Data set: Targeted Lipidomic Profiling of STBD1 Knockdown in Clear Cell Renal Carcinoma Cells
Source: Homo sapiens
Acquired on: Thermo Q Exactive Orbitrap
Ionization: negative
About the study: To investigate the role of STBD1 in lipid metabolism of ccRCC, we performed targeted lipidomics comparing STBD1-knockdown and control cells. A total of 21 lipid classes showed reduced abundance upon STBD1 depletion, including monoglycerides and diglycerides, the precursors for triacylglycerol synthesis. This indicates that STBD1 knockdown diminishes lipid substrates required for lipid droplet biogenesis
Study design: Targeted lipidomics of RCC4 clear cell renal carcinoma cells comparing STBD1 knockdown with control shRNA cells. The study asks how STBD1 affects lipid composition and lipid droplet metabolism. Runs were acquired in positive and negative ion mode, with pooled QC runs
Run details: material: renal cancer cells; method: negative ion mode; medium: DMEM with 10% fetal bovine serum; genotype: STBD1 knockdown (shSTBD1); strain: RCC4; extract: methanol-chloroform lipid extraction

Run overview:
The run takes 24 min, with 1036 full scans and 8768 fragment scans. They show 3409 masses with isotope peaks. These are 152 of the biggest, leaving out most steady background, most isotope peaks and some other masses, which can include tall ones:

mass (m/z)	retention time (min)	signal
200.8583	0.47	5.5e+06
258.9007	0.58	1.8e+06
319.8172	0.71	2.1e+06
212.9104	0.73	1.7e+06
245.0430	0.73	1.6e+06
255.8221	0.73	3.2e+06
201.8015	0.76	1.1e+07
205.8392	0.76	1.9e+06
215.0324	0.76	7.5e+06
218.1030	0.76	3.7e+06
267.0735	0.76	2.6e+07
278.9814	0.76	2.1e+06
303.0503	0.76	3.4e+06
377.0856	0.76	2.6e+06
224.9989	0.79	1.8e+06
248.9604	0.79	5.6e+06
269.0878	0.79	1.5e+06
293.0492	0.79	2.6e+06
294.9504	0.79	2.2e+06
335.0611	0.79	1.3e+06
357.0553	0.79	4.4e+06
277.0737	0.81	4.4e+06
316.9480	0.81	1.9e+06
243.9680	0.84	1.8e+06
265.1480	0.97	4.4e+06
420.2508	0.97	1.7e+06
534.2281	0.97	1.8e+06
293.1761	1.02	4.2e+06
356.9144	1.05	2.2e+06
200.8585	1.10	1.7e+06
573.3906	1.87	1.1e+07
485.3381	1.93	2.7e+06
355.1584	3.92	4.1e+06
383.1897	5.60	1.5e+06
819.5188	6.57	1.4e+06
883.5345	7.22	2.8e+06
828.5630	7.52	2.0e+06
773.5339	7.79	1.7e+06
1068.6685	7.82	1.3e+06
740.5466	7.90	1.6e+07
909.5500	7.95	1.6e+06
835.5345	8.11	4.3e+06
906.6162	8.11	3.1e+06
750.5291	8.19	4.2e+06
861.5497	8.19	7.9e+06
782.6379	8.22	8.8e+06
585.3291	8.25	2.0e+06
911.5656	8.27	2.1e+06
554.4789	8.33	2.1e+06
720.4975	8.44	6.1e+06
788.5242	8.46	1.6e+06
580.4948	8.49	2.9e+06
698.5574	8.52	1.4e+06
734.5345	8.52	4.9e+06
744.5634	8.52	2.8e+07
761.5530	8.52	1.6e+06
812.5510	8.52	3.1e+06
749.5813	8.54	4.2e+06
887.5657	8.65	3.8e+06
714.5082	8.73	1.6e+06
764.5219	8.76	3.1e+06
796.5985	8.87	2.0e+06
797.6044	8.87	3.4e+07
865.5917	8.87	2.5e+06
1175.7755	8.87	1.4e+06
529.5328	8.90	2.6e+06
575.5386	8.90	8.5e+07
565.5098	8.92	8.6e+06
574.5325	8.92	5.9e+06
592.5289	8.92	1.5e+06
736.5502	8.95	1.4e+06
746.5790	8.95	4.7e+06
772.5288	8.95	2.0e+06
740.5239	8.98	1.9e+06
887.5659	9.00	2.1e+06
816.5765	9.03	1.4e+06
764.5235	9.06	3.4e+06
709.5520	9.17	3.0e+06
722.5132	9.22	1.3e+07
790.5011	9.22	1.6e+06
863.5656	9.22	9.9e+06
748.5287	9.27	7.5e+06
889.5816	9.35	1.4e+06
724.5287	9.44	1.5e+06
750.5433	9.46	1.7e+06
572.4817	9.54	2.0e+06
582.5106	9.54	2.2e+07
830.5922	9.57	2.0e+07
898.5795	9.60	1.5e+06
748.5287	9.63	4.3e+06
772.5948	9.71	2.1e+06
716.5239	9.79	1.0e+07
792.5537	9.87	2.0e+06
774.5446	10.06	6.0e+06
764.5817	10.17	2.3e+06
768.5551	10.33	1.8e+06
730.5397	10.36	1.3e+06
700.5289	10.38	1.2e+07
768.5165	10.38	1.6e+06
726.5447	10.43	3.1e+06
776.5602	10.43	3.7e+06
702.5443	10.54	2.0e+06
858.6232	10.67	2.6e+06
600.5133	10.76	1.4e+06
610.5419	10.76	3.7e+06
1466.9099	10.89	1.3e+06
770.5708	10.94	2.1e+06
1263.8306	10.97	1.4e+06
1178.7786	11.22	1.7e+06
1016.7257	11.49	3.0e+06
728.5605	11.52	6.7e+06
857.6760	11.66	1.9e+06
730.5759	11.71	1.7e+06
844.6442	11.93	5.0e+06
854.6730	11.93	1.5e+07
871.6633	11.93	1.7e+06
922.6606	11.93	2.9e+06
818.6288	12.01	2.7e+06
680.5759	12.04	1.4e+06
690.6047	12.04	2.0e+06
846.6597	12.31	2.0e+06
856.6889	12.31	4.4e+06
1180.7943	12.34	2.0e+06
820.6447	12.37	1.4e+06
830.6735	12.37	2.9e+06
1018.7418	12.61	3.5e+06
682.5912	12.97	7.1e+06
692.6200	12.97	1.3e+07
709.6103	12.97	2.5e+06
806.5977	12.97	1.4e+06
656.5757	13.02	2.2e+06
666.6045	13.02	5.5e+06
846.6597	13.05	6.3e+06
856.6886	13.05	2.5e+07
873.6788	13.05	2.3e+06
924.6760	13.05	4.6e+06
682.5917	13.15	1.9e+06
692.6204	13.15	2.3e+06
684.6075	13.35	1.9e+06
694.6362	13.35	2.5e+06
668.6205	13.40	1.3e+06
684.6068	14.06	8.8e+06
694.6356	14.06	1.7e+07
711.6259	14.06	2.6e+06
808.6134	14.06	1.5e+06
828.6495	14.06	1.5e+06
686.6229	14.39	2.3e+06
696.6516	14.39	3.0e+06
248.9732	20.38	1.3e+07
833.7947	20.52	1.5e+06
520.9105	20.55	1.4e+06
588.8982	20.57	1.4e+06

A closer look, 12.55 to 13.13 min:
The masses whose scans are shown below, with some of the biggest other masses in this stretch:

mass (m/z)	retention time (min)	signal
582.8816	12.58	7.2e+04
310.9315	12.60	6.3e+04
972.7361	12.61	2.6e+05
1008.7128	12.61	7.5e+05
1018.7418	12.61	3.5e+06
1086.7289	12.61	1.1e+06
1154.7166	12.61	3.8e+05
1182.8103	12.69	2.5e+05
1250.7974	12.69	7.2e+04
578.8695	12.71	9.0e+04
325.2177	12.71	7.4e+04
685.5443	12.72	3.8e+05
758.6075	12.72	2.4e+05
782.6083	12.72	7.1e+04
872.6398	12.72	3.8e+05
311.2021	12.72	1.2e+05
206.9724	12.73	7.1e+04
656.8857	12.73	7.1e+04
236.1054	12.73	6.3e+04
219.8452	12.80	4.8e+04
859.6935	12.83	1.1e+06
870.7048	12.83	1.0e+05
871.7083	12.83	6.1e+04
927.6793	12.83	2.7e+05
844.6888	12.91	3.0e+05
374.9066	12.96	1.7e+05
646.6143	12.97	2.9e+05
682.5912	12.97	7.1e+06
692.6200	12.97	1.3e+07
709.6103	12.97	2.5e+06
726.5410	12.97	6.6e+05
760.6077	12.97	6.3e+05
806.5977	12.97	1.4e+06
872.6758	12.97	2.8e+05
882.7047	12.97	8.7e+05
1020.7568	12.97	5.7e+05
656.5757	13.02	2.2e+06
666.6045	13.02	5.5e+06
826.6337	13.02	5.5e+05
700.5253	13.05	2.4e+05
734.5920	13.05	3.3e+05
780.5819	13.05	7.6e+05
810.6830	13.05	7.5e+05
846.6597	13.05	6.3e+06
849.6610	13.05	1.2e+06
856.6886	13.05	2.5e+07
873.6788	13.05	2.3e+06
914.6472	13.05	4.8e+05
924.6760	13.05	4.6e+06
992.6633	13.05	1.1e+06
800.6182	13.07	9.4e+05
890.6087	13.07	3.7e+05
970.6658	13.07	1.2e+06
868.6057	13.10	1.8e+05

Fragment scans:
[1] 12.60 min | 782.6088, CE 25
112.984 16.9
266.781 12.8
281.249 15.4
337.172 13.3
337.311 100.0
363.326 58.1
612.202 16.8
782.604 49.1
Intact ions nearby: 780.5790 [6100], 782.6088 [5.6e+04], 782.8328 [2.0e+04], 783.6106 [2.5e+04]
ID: Likely formula C45H86NO7P ([M-H]-, ion C45H85NO7P-). (p = 0.76). Likely class: Glycerophospholipids. A better scan would help confirm this.
Fragment ions: 782.604 precursor; 363.326 C24H43O2-; 337.311 C22H41O2-; 281.249 C18H33O2-

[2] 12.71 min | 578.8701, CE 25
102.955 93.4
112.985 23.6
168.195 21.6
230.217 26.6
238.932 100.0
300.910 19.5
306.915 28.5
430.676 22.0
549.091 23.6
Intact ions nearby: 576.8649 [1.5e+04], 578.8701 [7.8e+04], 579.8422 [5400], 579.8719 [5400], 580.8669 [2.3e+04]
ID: Likely inorganic or metal-containing ion. (p = 0.80)

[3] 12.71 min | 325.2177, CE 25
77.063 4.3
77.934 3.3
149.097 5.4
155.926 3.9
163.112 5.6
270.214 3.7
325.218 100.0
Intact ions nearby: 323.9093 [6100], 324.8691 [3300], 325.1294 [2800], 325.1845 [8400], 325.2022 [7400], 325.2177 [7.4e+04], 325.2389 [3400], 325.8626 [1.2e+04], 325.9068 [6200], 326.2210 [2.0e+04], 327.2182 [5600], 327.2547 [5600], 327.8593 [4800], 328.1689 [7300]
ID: Composition C22H29O2-; not identified further. A better scan would help confirm this.

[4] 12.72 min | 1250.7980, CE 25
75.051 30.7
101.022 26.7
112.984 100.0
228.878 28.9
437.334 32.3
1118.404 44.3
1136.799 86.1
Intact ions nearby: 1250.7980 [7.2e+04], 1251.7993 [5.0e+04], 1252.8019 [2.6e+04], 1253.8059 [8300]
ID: Ion formula probably C62H117NNaO22-. Another ion of the same compound would help confirm this. Much of the strong signal is not assigned to this ion.

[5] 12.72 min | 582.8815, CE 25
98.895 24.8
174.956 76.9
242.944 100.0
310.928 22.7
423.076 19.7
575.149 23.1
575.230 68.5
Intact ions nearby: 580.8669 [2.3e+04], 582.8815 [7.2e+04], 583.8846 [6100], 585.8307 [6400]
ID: Likely inorganic or metal-containing ion. (p = 0.65)

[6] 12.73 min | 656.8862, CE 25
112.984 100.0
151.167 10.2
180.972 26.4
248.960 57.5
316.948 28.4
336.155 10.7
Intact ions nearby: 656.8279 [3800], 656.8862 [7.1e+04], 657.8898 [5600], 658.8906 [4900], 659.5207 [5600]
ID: Likely inorganic or metal-containing ion. (p = 0.80)

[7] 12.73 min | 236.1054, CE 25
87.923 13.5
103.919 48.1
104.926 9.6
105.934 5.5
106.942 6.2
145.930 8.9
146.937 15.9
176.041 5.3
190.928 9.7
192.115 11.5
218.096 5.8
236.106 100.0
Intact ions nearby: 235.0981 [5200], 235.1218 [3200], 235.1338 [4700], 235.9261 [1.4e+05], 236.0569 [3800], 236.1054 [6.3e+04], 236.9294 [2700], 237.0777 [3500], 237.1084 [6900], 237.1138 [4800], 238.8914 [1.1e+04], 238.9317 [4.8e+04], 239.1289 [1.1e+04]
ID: Likely inorganic or metal-containing ion. (p = 0.80) The spectrum may be mixed.

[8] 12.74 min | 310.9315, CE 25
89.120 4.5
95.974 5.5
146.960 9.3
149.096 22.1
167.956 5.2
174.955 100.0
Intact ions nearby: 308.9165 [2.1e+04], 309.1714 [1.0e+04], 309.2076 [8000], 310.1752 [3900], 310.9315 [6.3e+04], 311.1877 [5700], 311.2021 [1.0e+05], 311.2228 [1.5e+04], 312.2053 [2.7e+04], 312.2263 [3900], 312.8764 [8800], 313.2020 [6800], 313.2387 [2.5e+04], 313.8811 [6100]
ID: Likely inorganic or metal-containing ion. (p = 0.80) The spectrum may be mixed.

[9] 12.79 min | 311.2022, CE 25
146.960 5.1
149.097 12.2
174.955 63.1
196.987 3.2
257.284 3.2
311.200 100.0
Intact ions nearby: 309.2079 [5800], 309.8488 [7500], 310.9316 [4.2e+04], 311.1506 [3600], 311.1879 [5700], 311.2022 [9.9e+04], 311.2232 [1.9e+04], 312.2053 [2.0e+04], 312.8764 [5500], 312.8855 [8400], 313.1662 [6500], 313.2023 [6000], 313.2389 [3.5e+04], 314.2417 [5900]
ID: Ion formula probably C21H27O2-.

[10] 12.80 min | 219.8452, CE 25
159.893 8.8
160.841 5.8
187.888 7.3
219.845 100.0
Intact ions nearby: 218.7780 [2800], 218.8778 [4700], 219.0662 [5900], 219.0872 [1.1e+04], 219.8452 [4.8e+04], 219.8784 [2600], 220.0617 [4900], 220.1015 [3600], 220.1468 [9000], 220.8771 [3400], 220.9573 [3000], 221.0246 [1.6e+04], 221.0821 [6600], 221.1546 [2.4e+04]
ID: Likely inorganic or metal-containing ion. A better scan would help confirm this. (p = 0.78)

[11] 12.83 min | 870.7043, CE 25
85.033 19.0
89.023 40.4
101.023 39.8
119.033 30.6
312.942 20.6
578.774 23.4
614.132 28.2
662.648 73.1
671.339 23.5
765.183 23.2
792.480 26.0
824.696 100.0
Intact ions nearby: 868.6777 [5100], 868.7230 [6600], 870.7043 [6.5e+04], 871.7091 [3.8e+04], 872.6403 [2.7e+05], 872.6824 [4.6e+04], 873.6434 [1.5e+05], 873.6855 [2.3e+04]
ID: Ion formula probably C50H96NO10-. A better scan would help confirm this. Much of the strong signal is not assigned to this ion.

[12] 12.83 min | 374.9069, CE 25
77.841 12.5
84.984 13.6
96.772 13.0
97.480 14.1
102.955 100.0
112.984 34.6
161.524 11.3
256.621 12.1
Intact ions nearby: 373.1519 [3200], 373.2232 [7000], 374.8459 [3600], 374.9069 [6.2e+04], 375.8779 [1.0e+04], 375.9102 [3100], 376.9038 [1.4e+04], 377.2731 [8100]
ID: Reads as salt cluster ion (C5H5O10ClNa5-). A better scan would help confirm this. (p = 0.95)

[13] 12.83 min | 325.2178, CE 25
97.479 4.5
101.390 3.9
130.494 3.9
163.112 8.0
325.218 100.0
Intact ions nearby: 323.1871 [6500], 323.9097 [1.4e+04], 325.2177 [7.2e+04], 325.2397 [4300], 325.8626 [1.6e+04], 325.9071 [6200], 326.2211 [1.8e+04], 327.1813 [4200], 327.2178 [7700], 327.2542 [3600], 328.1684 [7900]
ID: Ion formula probably C22H29O2-. A better scan would help confirm this.

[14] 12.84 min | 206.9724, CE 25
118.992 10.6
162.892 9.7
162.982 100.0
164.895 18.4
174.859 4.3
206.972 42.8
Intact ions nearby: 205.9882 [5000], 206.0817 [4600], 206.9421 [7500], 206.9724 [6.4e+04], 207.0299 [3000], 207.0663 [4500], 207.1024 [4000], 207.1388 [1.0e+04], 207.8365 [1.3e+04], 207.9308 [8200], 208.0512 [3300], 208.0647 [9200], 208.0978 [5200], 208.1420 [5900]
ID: Likely inorganic or metal-containing ion. (p = 0.80)

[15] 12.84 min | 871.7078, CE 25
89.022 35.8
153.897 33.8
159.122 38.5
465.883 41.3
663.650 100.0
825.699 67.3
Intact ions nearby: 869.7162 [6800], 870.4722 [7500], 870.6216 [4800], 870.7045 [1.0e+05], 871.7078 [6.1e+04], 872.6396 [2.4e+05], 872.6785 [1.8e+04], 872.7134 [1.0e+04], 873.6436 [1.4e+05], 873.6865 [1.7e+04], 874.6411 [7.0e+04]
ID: Ion formula probably C50H96NO10-. What was isolated is the M+1 isotope of that ion.

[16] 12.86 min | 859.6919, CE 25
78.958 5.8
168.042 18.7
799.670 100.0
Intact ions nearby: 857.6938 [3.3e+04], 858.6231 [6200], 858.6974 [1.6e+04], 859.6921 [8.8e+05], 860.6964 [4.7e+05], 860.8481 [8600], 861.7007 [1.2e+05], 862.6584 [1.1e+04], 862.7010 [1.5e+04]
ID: sphingomyelin; SM 42:1;O2; C47H95N2O6P; [M+HCOO]-.
Fragment ions: 799.670 C46H92N2O6P- loss of C2H4O2; 168.042 C4H11NO4P-

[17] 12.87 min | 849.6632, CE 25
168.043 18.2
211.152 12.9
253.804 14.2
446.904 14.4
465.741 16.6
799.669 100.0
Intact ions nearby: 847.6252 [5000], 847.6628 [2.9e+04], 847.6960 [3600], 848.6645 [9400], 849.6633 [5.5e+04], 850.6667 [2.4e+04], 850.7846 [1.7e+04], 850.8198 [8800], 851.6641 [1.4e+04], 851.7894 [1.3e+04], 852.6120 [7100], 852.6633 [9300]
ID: A weak lead: SM 42:1;O2, C47H95N2O6P, [M+Cl]-. A better scan would help confirm this. (p = 0.66)

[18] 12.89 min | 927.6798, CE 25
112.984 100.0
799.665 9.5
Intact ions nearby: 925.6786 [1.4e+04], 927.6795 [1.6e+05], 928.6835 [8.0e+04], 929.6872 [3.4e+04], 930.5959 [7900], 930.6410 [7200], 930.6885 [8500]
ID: Elutes with scan 16, and together they fit one molecule, C47H95N2O6P, as [M+HCOO]- there and [M+HCOO+HCOONa]- here. The ion is then C49H97N2NaO10P-.

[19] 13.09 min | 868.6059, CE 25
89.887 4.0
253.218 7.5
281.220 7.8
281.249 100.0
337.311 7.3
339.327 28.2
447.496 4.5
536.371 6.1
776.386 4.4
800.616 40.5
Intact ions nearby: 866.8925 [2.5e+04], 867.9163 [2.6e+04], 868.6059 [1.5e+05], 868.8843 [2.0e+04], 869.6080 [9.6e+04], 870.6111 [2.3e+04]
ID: Likely the lipid PE 40:1 (C45H88NO8P, [M-H+HCOONa]-). Another ion of the same compound would help confirm this. (p = 0.73).
Fragment ions: 339.327 C22H43O2-; 337.311 C22H41O2-; 281.249 C18H33O2-; 253.218 C16H29O2-

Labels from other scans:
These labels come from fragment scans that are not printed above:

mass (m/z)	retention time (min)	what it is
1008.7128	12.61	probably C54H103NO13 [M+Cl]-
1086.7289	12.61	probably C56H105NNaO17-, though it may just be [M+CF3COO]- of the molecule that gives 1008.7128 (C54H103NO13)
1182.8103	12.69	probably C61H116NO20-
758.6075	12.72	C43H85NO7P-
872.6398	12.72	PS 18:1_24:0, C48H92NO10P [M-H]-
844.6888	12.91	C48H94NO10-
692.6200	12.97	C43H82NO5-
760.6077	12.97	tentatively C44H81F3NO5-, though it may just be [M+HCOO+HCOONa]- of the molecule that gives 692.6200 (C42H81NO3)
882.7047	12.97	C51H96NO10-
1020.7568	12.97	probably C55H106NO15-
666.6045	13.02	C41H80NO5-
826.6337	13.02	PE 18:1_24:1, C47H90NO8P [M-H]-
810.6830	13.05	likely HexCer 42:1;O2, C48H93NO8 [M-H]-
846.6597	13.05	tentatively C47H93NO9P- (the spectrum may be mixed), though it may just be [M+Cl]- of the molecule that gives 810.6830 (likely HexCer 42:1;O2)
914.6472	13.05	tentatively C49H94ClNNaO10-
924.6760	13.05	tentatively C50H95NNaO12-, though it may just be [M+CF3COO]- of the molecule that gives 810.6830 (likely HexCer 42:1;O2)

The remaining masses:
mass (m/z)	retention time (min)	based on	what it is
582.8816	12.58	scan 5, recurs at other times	probably an inorganic or metal-containing ion (perhaps background, or a peak's tail)
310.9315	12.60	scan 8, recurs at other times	probably an inorganic or metal-containing ion (perhaps background, or a peak's tail)
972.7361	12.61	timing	probably [M-H]- of the molecule that gives 1008.7128 (C54H103NO13)
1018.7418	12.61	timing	probably [M+HCOO]- of the molecule that gives 1008.7128 (C54H103NO13)
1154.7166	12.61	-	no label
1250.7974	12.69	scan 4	tentatively C62H117NNaO22- (the spectrum may be mixed)
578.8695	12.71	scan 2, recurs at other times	probably an inorganic or metal-containing ion (perhaps background, or a peak's tail)
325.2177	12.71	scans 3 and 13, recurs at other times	probably C22H29O2- (perhaps background, or a peak's tail)
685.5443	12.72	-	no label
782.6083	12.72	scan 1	probably C45H86NO7P [M-H]-
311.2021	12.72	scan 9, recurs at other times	tentatively C21H27O2- (perhaps background, or a peak's tail)
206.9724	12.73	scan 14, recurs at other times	probably an inorganic or metal-containing ion (perhaps background, or a peak's tail)
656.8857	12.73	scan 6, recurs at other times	probably an inorganic or metal-containing ion (perhaps background, or a peak's tail)
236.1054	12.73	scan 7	probably an inorganic or metal-containing ion
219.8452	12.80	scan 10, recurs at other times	probably an inorganic or metal-containing ion (perhaps background, or a peak's tail)
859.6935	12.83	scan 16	SM 42:1;O2, C47H95N2O6P [M+HCOO]-
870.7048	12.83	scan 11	tentatively C50H96NO10- (the spectrum may be mixed)
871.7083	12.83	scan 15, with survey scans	probably an isotope peak of 870.7048
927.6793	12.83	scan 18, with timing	probably [M+HCOO+HCOONa]- of the molecule that gives 859.6935 (SM 42:1;O2)
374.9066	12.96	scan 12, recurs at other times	probably a salt cluster ion (perhaps background, or a peak's tail)
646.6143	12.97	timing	probably [M-H]- of the molecule that gives 692.6200 (C42H81NO3)
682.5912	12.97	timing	probably [M+Cl]- of the molecule that gives 692.6200 (C42H81NO3)
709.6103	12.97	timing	probably [M+NO3]- of the molecule that gives 692.6200 (C42H81NO3)
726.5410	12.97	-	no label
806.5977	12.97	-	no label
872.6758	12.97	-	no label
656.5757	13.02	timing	probably [M+Cl]- of the molecule that gives 666.6045 (C40H79NO3)
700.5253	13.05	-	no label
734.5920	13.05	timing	probably [M+HCOO+HCOONa]- of the molecule that gives 666.6045 (C40H79NO3)
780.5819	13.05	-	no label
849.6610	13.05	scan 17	tentatively SM 42:1;O2, C47H95N2O6P [M+Cl]-
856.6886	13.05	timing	probably [M+HCOO]- of the molecule that gives 810.6830 (likely HexCer 42:1;O2)
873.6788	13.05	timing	probably [M+NO3]- of the molecule that gives 810.6830 (likely HexCer 42:1;O2)
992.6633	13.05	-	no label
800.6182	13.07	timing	probably [M-H]- of the molecule that gives 868.6057 (likely PE 40:1)
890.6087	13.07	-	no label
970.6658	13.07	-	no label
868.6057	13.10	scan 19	likely PE 40:1, C45H88NO8P [M-H+HCOONa]-

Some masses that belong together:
- At 12.61 min, 3 masses probably come from one molecule, C54H103NO13: 1008.7128 [M+Cl]-, 972.7361 [M-H]- and 1018.7418 [M+HCOO]-.
- At 12.83 min, 2 masses probably come from one molecule, SM 42:1;O2 (C47H95N2O6P): 859.6935 [M+HCOO]- and 927.6793 [M+HCOO+HCOONa]-.
- At 12.97 min, 4 masses probably come from one molecule, C42H81NO3: 692.6200 [M+HCOO]-, 646.6143 [M-H]-, 682.5912 [M+Cl]- and 709.6103 [M+NO3]-.
- At 13.02 min, 3 masses probably come from one molecule, C40H79NO3: 666.6045 [M+HCOO]-, 656.5757 [M+Cl]- and 734.5920 [M+HCOO+HCOONa]-.
- At 13.05 min, 3 masses probably come from one molecule, likely HexCer 42:1;O2 (C48H93NO8): 810.6830 [M-H]-, 856.6886 [M+HCOO]- and 873.6788 [M+NO3]-.
- At 13.10 min, 2 masses probably come from one molecule, likely PE 40:1 (C45H88NO8P): 868.6057 [M-H+HCOONa]- and 800.6182 [M-H]-.